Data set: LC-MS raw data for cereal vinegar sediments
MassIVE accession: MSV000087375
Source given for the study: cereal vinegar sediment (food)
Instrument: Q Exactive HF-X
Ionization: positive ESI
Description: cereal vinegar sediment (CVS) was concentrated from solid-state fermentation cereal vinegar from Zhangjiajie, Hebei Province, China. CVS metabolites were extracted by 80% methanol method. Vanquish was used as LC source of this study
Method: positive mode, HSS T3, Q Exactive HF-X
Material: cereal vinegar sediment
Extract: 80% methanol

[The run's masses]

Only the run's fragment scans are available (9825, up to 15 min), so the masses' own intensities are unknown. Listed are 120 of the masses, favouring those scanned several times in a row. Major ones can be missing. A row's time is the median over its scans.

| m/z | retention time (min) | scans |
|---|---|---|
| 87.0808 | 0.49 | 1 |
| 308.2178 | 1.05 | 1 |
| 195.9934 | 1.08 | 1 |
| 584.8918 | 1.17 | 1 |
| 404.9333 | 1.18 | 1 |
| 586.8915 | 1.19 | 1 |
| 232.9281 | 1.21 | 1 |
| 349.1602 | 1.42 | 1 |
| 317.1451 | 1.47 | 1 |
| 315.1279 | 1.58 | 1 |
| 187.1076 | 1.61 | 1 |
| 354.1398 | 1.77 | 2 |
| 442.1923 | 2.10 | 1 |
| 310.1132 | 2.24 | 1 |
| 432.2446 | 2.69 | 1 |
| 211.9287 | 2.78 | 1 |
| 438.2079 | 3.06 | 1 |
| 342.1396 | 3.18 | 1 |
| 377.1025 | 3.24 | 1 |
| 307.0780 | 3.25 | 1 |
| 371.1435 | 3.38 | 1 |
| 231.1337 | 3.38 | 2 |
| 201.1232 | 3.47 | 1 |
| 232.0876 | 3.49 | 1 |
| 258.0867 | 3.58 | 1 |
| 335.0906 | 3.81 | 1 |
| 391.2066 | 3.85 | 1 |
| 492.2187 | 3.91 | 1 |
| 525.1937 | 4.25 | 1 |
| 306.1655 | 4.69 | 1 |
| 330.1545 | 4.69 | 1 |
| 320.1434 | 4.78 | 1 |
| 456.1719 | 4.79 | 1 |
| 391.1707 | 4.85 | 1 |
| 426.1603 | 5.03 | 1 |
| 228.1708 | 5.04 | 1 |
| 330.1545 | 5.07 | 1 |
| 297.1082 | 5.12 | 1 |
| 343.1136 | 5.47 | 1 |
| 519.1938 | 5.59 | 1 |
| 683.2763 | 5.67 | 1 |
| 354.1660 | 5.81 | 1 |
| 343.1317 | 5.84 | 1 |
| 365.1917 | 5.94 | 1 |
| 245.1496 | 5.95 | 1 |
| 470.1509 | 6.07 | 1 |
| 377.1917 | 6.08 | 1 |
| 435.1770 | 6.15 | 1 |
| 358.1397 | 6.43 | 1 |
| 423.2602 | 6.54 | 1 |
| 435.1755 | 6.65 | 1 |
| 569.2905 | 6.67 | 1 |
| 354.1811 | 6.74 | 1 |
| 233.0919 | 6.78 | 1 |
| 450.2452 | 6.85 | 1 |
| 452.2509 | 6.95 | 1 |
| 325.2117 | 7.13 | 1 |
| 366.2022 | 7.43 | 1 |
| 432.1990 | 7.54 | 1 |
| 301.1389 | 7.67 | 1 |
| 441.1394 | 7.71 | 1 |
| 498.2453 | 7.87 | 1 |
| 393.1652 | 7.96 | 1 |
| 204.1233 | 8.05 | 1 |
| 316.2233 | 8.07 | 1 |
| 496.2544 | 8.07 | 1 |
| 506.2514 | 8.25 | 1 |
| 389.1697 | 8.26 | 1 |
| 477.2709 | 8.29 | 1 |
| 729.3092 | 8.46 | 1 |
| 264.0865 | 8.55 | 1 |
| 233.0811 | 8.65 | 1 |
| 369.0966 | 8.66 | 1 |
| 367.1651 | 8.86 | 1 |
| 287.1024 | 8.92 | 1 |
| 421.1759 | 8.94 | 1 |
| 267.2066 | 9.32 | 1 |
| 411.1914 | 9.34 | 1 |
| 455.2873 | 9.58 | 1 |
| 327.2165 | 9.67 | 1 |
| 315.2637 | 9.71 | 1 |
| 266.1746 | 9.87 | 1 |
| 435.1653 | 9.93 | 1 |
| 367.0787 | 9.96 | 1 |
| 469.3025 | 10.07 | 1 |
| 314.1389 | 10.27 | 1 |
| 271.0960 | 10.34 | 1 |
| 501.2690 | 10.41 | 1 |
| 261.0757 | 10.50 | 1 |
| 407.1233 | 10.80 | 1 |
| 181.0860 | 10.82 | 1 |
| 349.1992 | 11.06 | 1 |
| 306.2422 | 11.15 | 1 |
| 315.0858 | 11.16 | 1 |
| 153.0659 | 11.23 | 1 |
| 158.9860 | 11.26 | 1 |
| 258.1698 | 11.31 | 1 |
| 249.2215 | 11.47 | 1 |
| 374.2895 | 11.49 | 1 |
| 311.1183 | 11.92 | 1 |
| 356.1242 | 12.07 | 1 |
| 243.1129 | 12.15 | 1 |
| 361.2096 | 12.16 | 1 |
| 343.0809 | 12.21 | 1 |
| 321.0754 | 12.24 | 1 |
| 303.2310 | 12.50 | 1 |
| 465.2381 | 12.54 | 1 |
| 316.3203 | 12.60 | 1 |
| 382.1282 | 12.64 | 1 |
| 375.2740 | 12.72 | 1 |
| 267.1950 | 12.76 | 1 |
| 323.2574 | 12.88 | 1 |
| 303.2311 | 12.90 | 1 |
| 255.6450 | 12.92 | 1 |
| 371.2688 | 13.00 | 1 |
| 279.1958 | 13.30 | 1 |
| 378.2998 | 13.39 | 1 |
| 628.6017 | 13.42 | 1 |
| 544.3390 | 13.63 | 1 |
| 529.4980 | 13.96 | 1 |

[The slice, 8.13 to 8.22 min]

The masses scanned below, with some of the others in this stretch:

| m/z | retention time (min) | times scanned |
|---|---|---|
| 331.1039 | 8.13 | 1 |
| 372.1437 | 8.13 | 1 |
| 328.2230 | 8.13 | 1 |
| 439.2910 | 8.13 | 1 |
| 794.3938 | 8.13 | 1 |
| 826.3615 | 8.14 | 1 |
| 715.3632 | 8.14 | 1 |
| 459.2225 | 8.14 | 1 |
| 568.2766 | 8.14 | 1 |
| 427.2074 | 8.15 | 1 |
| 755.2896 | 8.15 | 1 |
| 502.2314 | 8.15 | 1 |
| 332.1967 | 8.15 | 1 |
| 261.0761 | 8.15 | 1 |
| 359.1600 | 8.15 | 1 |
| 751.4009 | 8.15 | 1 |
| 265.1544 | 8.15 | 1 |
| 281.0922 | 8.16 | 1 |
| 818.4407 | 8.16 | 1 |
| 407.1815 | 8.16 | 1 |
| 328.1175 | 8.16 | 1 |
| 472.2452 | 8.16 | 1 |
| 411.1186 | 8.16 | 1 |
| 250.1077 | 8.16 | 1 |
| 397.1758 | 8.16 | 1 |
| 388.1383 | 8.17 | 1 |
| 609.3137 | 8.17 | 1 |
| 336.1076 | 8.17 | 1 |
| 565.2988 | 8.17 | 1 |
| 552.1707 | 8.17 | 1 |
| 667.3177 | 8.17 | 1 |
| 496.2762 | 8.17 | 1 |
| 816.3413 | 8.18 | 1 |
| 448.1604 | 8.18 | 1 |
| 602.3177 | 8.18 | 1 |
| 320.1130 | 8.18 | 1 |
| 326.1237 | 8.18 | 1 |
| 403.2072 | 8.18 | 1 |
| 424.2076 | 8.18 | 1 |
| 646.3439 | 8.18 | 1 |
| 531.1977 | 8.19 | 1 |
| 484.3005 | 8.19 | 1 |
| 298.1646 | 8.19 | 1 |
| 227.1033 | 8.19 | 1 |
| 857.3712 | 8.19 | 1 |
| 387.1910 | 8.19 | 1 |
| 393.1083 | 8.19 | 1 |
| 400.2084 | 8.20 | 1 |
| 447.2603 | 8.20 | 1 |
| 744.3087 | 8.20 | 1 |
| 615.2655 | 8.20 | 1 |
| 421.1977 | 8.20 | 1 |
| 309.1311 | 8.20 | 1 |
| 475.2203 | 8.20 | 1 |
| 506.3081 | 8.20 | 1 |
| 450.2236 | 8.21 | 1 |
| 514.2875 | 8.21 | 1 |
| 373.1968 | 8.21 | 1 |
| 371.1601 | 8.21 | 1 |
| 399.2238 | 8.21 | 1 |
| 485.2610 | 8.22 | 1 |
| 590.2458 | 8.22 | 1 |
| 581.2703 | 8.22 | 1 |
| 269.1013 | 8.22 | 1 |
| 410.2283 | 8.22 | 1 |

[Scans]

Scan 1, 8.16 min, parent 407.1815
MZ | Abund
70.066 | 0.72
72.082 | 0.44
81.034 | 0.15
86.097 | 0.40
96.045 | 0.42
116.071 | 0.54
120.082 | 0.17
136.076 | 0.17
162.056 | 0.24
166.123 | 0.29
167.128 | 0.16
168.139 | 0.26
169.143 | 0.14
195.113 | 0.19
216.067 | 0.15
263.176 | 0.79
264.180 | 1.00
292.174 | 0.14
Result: Small ions: 168.139 C10H18NO+, 166.123 C10H16NO+, 136.076 C8H10NO+, 120.082 C8H10N+, 116.071 C5H10NO2+, 96.045 C5H6NO+, 86.097 C5H12N+, 81.034 C5H5O+, 72.082 C4H10N+, 70.066 C4H8N+. Commonly read as 136.076 (tyrosine immonium), 120.082 (phenylalanine immonium), 86.097 (leucine or isoleucine immonium), though other structures fit. No confident formula. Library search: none.

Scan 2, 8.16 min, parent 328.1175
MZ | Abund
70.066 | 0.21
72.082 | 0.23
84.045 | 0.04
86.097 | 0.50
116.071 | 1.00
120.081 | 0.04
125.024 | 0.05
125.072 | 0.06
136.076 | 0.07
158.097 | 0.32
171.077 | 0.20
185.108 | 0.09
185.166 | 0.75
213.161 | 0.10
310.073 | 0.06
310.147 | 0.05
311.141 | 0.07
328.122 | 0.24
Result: Small ions: 171.077 C7H11N2O3+, 158.097 C11H12N+, 136.076 C8H10NO+, 125.072 C6H9N2O+, 116.071 C5H10NO2+, 86.097 C5H12N+, 72.082 C4H10N+, 70.066 C4H8N+. Commonly read as 86.097 (leucine or isoleucine immonium), 70.066 (proline immonium), though other structures fit. No confident formula. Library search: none.

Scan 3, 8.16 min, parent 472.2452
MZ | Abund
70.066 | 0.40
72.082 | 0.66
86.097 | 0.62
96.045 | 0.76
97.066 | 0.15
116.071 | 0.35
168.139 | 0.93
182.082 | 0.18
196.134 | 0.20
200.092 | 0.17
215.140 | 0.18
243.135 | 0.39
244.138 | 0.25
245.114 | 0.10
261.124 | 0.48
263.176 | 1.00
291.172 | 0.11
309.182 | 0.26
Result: Small ions: 168.139 C10H18NO+, 116.071 C5H10NO2+, 97.066 C6H9O+, 96.045 C5H6NO+, 86.097 C5H12N+, 72.082 C4H10N+, 70.066 C4H8N+. Commonly read as 86.097 (leucine or isoleucine immonium), 70.066 (proline immonium), though other structures fit. No confident formula. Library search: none.

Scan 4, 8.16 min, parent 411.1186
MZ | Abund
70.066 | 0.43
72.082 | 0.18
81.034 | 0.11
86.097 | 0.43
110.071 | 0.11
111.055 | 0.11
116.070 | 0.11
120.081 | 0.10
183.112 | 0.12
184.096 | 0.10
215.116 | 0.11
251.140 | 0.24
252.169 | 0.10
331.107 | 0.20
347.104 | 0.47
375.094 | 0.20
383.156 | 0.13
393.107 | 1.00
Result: Best formula C14H15FN8O6 as [M+H]+; not identified further.
Peaks: 70.066 C4H8N+ | 72.082 C4H10N+ | 81.034 C5H5O+ | 86.097 C5H12N+ | 110.071 C5H8N3+ | 111.055 C5H7N2O+ | 116.070 C5H10NO2+ | 120.081 C8H10N+ | 347.104 C13H12FN8O3+ (CH2O2 + H2O lost) | 375.094 C14H13N7O6+• | 393.107 C14H14FN8O5+ (H2O lost)

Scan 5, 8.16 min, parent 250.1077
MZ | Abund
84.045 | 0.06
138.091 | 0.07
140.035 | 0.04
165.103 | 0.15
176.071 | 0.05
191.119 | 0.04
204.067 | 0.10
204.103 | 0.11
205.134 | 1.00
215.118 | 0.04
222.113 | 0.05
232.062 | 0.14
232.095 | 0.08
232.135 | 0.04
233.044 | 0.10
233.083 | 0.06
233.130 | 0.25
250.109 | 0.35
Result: Ion formula probably C13H16NO4+. This scan alone may not settle the call. Much of the strong signal is not assigned to this ion.

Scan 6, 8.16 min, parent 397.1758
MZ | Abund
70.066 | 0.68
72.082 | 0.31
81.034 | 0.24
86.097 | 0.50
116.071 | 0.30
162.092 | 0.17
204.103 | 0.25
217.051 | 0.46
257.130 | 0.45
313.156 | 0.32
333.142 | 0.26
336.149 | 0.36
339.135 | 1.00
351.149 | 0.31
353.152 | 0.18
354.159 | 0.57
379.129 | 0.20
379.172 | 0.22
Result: Formula candidates: C22H25N2O5+, score 0.78. If right, neutral C22H24N2O5, [M+H]+. Assuming C22H25N2O5+: peaks explained: 353.152 C20H21N2O4+, 339.135 C19H19N2O4+, 313.156 C18H21N2O3+, 257.130 C15H17N2O2+, 217.051 C12H9O4+, 204.103 C12H14NO2+, 162.092 C10H12NO+, 116.071 C5H10NO2+, 86.097 C5H12N+, 81.034 C5H5O+, 72.082 C4H10N+, 70.066 C4H8N+. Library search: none.

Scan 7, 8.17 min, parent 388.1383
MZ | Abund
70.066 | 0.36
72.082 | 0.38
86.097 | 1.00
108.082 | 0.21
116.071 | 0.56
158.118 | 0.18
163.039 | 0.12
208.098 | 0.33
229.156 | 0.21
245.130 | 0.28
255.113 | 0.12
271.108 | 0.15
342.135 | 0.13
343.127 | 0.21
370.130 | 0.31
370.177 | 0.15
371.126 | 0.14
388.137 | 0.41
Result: Neutral losses: H2O to 370.130, CH2O2 to 342.135. Small ions: 116.071 C5H10NO2+, 108.082 C7H10N+, 86.097 C5H12N+, 72.082 C4H10N+, 70.066 C4H8N+. Commonly read as 86.097 (leucine or isoleucine immonium), 70.066 (proline immonium), though other structures fit. No confident formula. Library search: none.

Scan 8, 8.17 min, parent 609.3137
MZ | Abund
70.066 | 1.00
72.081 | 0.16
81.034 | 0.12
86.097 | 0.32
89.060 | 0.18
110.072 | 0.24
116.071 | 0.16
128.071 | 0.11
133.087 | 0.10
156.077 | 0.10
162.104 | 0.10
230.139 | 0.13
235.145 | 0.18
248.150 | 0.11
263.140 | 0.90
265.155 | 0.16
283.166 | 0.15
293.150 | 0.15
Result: Small ions: 156.077 C6H10N3O2+, 133.087 C6H13O3+, 128.071 C6H10NO2+, 116.071 C5H10NO2+, 110.072 C5H8N3+, 89.060 C4H9O2+, 86.097 C5H12N+, 81.034 C5H5O+, 72.081 C4H10N+, 70.066 C4H8N+. Commonly read as 110.072 (histidine immonium), 89.060 (polyethylene glycol unit), 86.097 (leucine or isoleucine immonium), though other structures fit. No confident formula. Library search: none.

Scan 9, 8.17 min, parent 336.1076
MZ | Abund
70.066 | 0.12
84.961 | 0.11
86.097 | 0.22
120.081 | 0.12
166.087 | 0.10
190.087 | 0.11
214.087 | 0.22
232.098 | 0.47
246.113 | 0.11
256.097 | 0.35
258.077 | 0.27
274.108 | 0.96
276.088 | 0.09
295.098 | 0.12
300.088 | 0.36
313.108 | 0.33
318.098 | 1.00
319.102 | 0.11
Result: C16H18NO7+; most likely C16H17NO7 as [M+H]+. No structure assigned. (p = 0.86).
Peaks: 70.066 C4H8N+ | 86.097 C5H12N+ | 120.081 C8H10N+ | 166.087 C9H12NO2+ (C7H6O5 lost) | 190.087 C11H12NO2+ (C5H6O5 lost) | 214.087 C13H12NO2+ (C3H6O5 lost) | 232.098 C13H14NO3+ (C3H4O4 lost) | 246.113 C14H16NO3+ (C2H2O4 lost) | 256.097 C15H14NO3+ (CH4O4 lost) | 258.077 C14H12NO4+ (C2H6O3 lost) | 274.108 C15H16NO4+ (CH2O3 lost) | 276.088 C14H14NO5+ (C2H4O2 lost) | 300.088 C16H14NO5+ (2 H2O lost) | 318.098 C16H16NO6+ (H2O lost)

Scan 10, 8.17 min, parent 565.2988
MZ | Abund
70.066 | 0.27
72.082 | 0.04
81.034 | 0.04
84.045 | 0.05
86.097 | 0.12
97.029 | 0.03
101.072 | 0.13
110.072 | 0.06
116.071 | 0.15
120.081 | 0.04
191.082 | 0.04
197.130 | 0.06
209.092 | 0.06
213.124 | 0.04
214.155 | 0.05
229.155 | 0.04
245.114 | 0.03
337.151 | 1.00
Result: Small ions: 116.071 C5H10NO2+, 110.072 C5H8N3+, 101.072 C4H9N2O+, 86.097 C5H12N+, 84.045 C4H6NO+, 70.066 C4H8N+. Commonly read as 70.066 (proline immonium), though other structures fit. No confident formula. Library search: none.

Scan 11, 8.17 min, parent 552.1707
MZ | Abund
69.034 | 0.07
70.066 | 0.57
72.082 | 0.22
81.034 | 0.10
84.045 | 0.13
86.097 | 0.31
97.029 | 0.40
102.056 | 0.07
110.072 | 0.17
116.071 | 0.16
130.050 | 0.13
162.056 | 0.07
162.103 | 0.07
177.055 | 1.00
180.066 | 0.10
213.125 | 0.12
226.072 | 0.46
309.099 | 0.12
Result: Ion formula probably C25H30NO13+. (p = 0.84).
Peaks: 69.034 C4H5O+ | 70.066 C4H8N+ | 72.082 C4H10N+ | 81.034 C5H5O+ | 84.045 C4H6NO+ | 86.097 C5H12N+ | 97.029 C5H5O2+ | 102.056 C4H8NO2+ | 116.071 C5H10NO2+ | 130.050 C5H8NO3+ | 162.056 C9H8NO2+ | 177.055 C10H9O3+ | 180.066 C9H10NO3+ | 226.072 C10H12NO5+ | 309.099 C15H17O7+

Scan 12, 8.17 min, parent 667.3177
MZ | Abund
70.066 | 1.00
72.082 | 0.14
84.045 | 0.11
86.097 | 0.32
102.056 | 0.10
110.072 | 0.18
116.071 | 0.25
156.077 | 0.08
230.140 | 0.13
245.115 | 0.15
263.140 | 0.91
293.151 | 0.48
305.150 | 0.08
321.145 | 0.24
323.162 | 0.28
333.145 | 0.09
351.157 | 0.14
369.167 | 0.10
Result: Small ions: 156.077 C6H10N3O2+, 116.071 C5H10NO2+, 110.072 C5H8N3+, 102.056 C4H8NO2+, 86.097 C5H12N+, 84.045 C4H6NO+, 70.066 C4H8N+. Commonly read as 110.072 (histidine immonium), 86.097 (leucine or isoleucine immonium), 70.066 (proline immonium), though other structures fit. No confident formula. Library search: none.

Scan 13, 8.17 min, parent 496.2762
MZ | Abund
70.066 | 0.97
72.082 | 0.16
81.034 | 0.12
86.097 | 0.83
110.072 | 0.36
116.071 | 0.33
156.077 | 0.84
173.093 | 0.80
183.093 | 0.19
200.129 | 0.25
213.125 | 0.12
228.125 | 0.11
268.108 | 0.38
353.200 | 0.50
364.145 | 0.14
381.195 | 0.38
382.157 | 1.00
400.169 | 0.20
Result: Ion formula probably C23H38N5O7+. Another ion of the same compound would help confirm this. (p = 0.66).
Peaks: 70.066 C4H8N+ | 72.082 C4H10N+ | 81.034 C5H5O+ | 86.097 C5H12N+ | 110.072 C5H8N3+ | 116.071 C5H10NO2+ | 156.077 C6H10N3O2+ | 173.093 C7H13N2O3+ | 183.093 C12H11N2+ | 200.129 C10H18NO3+ | 213.125 C10H17N2O3+ | 353.200 C20H25N4O2+ | 381.195 C21H25N4O3+

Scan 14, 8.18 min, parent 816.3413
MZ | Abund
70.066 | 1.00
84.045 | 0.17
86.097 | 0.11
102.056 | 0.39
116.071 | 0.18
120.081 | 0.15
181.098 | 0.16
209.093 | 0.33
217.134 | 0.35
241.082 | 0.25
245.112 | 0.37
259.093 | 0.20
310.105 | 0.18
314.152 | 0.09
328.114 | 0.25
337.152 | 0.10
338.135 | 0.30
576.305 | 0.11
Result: Small ions: 120.081 C8H10N+, 116.071 C5H10NO2+, 102.056 C4H8NO2+, 86.097 C5H12N+, 84.045 C4H6NO+, 70.066 C4H8N+. Commonly read as 120.081 (phenylalanine immonium), 84.045 (glutamate or glutamine fragment), 70.066 (proline immonium), though other structures fit. No confident formula. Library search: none.

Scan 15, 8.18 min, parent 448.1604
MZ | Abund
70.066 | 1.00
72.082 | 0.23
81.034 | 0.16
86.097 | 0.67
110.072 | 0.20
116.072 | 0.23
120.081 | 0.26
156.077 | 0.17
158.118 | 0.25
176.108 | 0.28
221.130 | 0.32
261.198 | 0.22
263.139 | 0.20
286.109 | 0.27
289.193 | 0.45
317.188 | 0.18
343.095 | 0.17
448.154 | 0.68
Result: Neutral losses: C6H10O5 to 286.109. Small ions: 158.118 C8H16NO2+, 156.077 C6H10N3O2+, 120.081 C8H10N+, 116.072 C5H10NO2+, 110.072 C5H8N3+, 86.097 C5H12N+, 81.034 C5H5O+, 72.082 C4H10N+, 70.066 C4H8N+. Commonly read as 120.081 (phenylalanine immonium), 110.072 (histidine immonium), 86.097 (leucine or isoleucine immonium), though other structures fit. No confident formula. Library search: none.

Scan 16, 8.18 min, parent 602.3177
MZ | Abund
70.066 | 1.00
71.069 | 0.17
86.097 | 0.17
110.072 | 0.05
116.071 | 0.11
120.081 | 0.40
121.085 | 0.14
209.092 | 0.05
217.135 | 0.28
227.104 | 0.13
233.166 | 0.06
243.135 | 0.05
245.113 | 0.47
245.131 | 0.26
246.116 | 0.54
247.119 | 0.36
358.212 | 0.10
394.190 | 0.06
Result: C30H44N5O8+; most likely C30H43N5O8 as [M+H]+. No structure assigned. (p = 1.00). Likely class: Polypeptides.
Peaks: 70.066 C4H8N+ | 86.097 C5H12N+ | 110.072 C5H8N3+ | 116.071 C5H10NO2+ | 120.081 C8H10N+ | 209.092 C10H13N2O3+ | 217.135 C13H17N2O+ | 227.104 C10H15N2O4+ | 233.166 C14H21N2O+ | 243.135 C11H19N2O4+ | 246.116 C17H14N2+• | 247.119 C11H19O6+ | 358.212 C17H30N2O6+• | 394.190 C21H24N5O3+

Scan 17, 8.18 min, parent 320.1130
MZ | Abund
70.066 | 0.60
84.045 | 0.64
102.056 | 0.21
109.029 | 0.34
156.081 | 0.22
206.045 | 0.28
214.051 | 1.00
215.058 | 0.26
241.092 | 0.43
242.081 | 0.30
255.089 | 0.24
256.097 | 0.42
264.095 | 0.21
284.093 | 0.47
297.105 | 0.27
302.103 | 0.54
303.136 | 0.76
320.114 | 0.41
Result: C16H18NO6+; most likely C16H17NO6 as [M+H]+. No structure assigned. (p = 0.83).
Peaks: 70.066 C4H8N+ | 84.045 C4H6NO+ | 102.056 C4H8NO2+ | 109.029 C6H5O2+ | 156.081 C11H10N+ (C5H8O6 lost) | 206.045 C10H8NO4+ (C6H10O2 lost) | 214.051 C12H8NO3+ (C4H10O3 lost) | 215.058 C12H9NO3+• | 256.097 C15H14NO3+ (CH2O2 + H2O lost) | 284.093 C16H14NO4+ (2 H2O lost) | 302.103 C16H16NO5+ (H2O lost) | 320.114 C16H18NO6+ (precursor)

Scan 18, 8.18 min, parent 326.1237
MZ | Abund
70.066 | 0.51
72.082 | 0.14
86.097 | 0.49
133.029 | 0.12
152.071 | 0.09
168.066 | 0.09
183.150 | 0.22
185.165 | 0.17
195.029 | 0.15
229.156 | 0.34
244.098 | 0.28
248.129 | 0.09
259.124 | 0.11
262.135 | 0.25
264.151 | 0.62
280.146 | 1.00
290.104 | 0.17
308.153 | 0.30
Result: Likely calcium adduct ion: CaC10H23N4O4Na+. (p = 0.52)

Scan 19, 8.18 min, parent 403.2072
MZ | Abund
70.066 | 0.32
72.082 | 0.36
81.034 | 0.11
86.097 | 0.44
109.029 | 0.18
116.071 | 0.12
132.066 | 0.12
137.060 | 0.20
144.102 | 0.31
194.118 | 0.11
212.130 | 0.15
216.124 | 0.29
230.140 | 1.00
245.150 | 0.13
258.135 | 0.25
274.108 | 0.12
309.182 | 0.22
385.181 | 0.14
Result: Formula candidates: C18H31N2O8+, score 0.51. Assuming C18H31N2O8+: assigned product ions: 309.182 C16H25N2O4+, 274.108 C15H16NO4+, 258.135 C12H20NO5+, 245.150 C11H21N2O4+, 230.140 C11H20NO4+, 216.124 C10H18NO4+, 212.130 C11H18NO3+, 194.118 C11H16NO2+, 144.102 C7H14NO2+, 137.060 C8H9O2+, 132.066 C5H10NO3+, 116.071 C5H10NO2+, 109.029 C6H5O2+, 86.097 C5H12N+, 81.034 C5H5O+, 72.082 C4H10N+, 70.066 C4H8N+. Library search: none.

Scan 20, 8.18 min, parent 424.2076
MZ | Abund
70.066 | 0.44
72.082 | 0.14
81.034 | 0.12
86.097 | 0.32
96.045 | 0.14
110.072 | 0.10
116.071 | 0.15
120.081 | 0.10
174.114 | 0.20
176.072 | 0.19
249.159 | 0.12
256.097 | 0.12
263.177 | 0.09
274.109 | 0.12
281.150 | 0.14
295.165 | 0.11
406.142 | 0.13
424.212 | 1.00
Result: Small ions: 174.114 C8H16NO3+, 120.081 C8H10N+, 116.071 C5H10NO2+, 110.072 C5H8N3+, 96.045 C5H6NO+, 86.097 C5H12N+, 81.034 C5H5O+, 72.082 C4H10N+, 70.066 C4H8N+. Commonly read as 120.081 (phenylalanine immonium), 110.072 (histidine immonium), 86.097 (leucine or isoleucine immonium), though other structures fit. Formula candidates: C20H30N3O7+, score 0.41. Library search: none.

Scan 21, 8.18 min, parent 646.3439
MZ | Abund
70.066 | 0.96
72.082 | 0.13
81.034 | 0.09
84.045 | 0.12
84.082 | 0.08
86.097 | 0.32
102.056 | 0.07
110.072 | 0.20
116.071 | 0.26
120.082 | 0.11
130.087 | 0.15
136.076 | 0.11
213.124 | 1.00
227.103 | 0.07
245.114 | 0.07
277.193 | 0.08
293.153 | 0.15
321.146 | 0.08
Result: C32H48N5O9+; most likely C32H47N5O9 as [M+H]+. No structure assigned. (p = 0.85).
Peaks: 70.066 C4H8N+ | 72.082 C4H10N+ | 81.034 C5H5O+ | 84.045 C4H6NO+ | 84.082 C5H10N+ | 86.097 C5H12N+ | 102.056 C4H8NO2+ | 110.072 C5H8N3+ | 116.071 C5H10NO2+ | 120.082 C8H10N+ | 130.087 C6H12NO2+ | 136.076 C8H10NO+ | 213.124 C10H17N2O3+ | 227.103 C10H15N2O4+ | 245.114 C10H17N2O5+ | 277.193 C16H25N2O2+ | 293.153 C18H19N3O+• | 321.146 C16H21N2O5+

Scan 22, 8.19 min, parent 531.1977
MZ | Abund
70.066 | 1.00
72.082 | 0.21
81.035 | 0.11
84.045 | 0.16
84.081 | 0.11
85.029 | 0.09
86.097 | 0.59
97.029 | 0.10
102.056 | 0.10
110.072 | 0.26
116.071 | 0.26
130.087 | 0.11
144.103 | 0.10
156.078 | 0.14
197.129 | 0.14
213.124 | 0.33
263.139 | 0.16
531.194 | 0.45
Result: Ion formula probably C26H31N2O10+. Another ion of the same compound would help confirm this. (p = 0.65).
Peaks: 70.066 C4H8N+ | 72.082 C4H10N+ | 81.035 C5H5O+ | 84.045 C4H6NO+ | 84.081 C5H10N+ | 85.029 C4H5O2+ | 86.097 C5H12N+ | 97.029 C5H5O2+ | 102.056 C4H8NO2+ | 116.071 C5H10NO2+ | 130.087 C6H12NO2+ | 144.103 C7H14NO2+ | 197.129 C10H17N2O2+ | 213.124 C10H17N2O3+ | 263.139 C14H19N2O3+ | 531.194 C26H31N2O10+ (precursor)

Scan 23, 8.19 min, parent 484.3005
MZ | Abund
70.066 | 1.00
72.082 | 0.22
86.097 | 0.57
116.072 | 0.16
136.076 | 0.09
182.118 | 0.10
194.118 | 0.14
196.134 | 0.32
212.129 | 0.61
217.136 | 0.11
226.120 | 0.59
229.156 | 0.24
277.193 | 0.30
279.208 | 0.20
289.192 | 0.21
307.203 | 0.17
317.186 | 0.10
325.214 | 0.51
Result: Small ions: 116.072 C5H10NO2+, 86.097 C5H12N+, 72.082 C4H10N+, 70.066 C4H8N+. Commonly read as 86.097 (leucine or isoleucine immonium), 70.066 (proline immonium), though other structures fit. Formula candidates: C24H42N3O7+, score 0.11. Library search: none.

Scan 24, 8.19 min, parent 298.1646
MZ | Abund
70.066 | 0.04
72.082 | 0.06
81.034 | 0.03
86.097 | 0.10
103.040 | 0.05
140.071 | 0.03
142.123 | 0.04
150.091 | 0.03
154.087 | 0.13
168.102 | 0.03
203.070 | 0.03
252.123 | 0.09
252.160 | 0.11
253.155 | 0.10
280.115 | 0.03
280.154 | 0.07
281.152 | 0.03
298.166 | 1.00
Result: Composition C15H24NO5+; not identified further. (p = 0.95).
Peaks: 70.066 C4H8N+ | 72.082 C4H10N+ | 81.034 C5H5O+ | 86.097 C5H12N+ | 103.040 C4H7O3+ (C11H17NO2 lost) | 140.071 C7H10NO2+ (C8H14O3 lost) | 142.123 C8H16NO+ (C7H8O4 lost) | 150.091 C9H12NO+ (C6H12O4 lost) | 154.087 C8H12NO2+ (C7H12O3 lost) | 168.102 C9H14NO2+ (C6H10O3 lost) | 203.070 C12H11O3+ | 252.123 C13H18NO4+ (C2H6O lost) | 252.160 C14H22NO3+ (CH2O2 lost) | 298.166 C15H24NO5+ (precursor)

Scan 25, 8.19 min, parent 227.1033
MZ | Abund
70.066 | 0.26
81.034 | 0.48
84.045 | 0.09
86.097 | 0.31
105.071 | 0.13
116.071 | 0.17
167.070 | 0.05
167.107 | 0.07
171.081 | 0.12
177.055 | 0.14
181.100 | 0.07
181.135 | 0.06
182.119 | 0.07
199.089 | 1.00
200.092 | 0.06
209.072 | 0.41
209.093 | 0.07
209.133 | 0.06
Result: Ion formula probably C10H15N2O4+. Another ion of the same compound would help confirm this.

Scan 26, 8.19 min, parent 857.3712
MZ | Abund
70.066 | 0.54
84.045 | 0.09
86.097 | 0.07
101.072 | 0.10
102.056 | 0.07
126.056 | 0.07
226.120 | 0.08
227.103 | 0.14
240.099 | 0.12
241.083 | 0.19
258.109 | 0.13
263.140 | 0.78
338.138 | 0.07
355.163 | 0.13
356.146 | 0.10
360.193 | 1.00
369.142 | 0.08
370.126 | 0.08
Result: Ion formula probably C42H54N6NaO12+. Another ion of the same compound would help confirm this. (p = 0.66).
Peaks: 70.066 C4H8N+ | 84.045 C4H6NO+ | 86.097 C5H12N+ | 101.072 C4H9N2O+ | 102.056 C4H8NO2+ | 126.056 C6H8NO2+ | 226.120 C10H16N3O3+ | 240.099 C10H14N3O4+ | 241.083 C10H13N2O5+ | 258.109 C10H16N3O5+ | 263.140 C14H19N2O3+ | 338.138 C18H21NNaO4+ | 360.193 C19H26N3O4+ | 370.126 C15H20N3O8+

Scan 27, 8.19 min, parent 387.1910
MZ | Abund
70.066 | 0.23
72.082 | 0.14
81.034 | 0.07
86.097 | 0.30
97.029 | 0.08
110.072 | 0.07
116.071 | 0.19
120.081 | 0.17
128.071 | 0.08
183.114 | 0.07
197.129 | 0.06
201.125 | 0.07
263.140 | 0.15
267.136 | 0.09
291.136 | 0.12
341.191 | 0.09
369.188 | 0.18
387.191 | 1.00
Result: Formula candidates: C21H27N2O5+, score 0.54. If right, neutral C21H26N2O5, [M+H]+. Assuming C21H27N2O5+: fragment formulas: 291.136 C15H19N2O4+, 267.136 C13H19N2O4+, 263.140 C14H19N2O3+, 201.125 C9H17N2O3+, 197.129 C10H17N2O2+, 183.114 C9H15N2O2+, 128.071 C6H10NO2+, 120.081 C8H10N+, 116.071 C5H10NO2+, 97.029 C5H5O2+, 86.097 C5H12N+, 81.034 C5H5O+, 72.082 C4H10N+, 70.066 C4H8N+. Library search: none.

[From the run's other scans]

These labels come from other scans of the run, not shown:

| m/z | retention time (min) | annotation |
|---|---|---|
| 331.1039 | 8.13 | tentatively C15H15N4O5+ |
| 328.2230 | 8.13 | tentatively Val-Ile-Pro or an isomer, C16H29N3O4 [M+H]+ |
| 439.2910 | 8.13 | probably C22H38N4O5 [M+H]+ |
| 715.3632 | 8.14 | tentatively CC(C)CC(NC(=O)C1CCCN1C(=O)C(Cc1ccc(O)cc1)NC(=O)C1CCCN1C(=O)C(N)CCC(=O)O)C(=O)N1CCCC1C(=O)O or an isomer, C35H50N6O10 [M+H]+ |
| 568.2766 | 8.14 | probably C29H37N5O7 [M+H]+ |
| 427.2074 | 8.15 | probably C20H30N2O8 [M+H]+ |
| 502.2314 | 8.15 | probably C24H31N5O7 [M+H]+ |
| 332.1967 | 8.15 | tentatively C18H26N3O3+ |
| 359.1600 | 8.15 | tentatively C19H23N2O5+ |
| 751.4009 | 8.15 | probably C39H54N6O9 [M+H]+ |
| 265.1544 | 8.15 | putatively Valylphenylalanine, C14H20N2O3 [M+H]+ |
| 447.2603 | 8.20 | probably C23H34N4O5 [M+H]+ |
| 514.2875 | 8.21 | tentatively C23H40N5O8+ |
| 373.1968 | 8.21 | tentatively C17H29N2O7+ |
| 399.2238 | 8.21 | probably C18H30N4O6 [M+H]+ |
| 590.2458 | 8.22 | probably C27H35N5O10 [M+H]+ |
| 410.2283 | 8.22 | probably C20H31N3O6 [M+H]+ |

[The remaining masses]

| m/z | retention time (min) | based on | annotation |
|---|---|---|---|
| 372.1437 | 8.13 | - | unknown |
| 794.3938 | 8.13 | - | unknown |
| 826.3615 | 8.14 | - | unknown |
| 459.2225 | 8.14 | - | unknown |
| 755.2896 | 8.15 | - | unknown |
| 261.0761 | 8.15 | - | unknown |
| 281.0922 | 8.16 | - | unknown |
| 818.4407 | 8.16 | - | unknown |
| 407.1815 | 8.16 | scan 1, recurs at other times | unknown (perhaps background, or a peak's tail) |
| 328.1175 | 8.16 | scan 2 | unknown |
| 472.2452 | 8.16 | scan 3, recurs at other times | unknown (perhaps background, or a peak's tail) |
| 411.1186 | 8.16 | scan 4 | probably C14H15FN8O6 [M+H]+ |
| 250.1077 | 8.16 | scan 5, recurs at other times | tentatively C13H16NO4+ (the spectrum may be mixed) (perhaps background, or a peak's tail) |
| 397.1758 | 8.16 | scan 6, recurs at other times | unknown (perhaps background, or a peak's tail) |
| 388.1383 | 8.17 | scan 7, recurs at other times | unknown (perhaps background, or a peak's tail) |
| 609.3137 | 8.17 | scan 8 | unknown |
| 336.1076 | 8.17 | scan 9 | probably C16H17NO7 [M+H]+ |
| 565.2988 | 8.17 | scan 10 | unknown |
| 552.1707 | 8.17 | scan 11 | tentatively C25H30NO13+ |
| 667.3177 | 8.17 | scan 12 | unknown |
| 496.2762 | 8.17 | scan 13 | tentatively C23H38N5O7+ |
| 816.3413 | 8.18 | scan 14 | unknown |
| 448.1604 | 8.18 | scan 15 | unknown |
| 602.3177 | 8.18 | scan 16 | probably C30H43N5O8 [M+H]+ |
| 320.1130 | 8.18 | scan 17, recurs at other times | probably C16H17NO6 [M+H]+ (perhaps background, or a peak's tail) |
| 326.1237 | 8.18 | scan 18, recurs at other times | probably a calcium adduct ion (perhaps background, or a peak's tail) |
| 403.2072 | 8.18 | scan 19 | unknown |
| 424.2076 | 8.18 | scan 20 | unknown |
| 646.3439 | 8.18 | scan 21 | probably C32H47N5O9 [M+H]+ |
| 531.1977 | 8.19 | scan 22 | tentatively C26H31N2O10+ |
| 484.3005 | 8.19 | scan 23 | unknown |
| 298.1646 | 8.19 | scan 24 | C15H24NO5+ |
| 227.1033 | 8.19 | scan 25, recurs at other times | tentatively C10H15N2O4+ (perhaps background, or a peak's tail) |
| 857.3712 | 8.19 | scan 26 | tentatively C42H54N6NaO12+ |
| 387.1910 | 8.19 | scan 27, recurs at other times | unknown (perhaps background, or a peak's tail) |
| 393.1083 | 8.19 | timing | probably [M+H-H2O]+ of the molecule that gives 411.1186 (C14H15FN8O6) |
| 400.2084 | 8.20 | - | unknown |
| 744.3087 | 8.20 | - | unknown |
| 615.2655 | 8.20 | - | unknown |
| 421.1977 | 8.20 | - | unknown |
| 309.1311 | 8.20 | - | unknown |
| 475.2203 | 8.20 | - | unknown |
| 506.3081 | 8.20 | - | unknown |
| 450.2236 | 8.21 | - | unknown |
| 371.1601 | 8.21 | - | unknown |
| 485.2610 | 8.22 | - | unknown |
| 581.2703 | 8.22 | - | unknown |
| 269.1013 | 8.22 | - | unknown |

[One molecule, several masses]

- At 8.16 min, 2 masses probably come from one molecule, C14H15FN8O6: 411.1186 [M+H]+ and 393.1083 [M+H-H2O]+.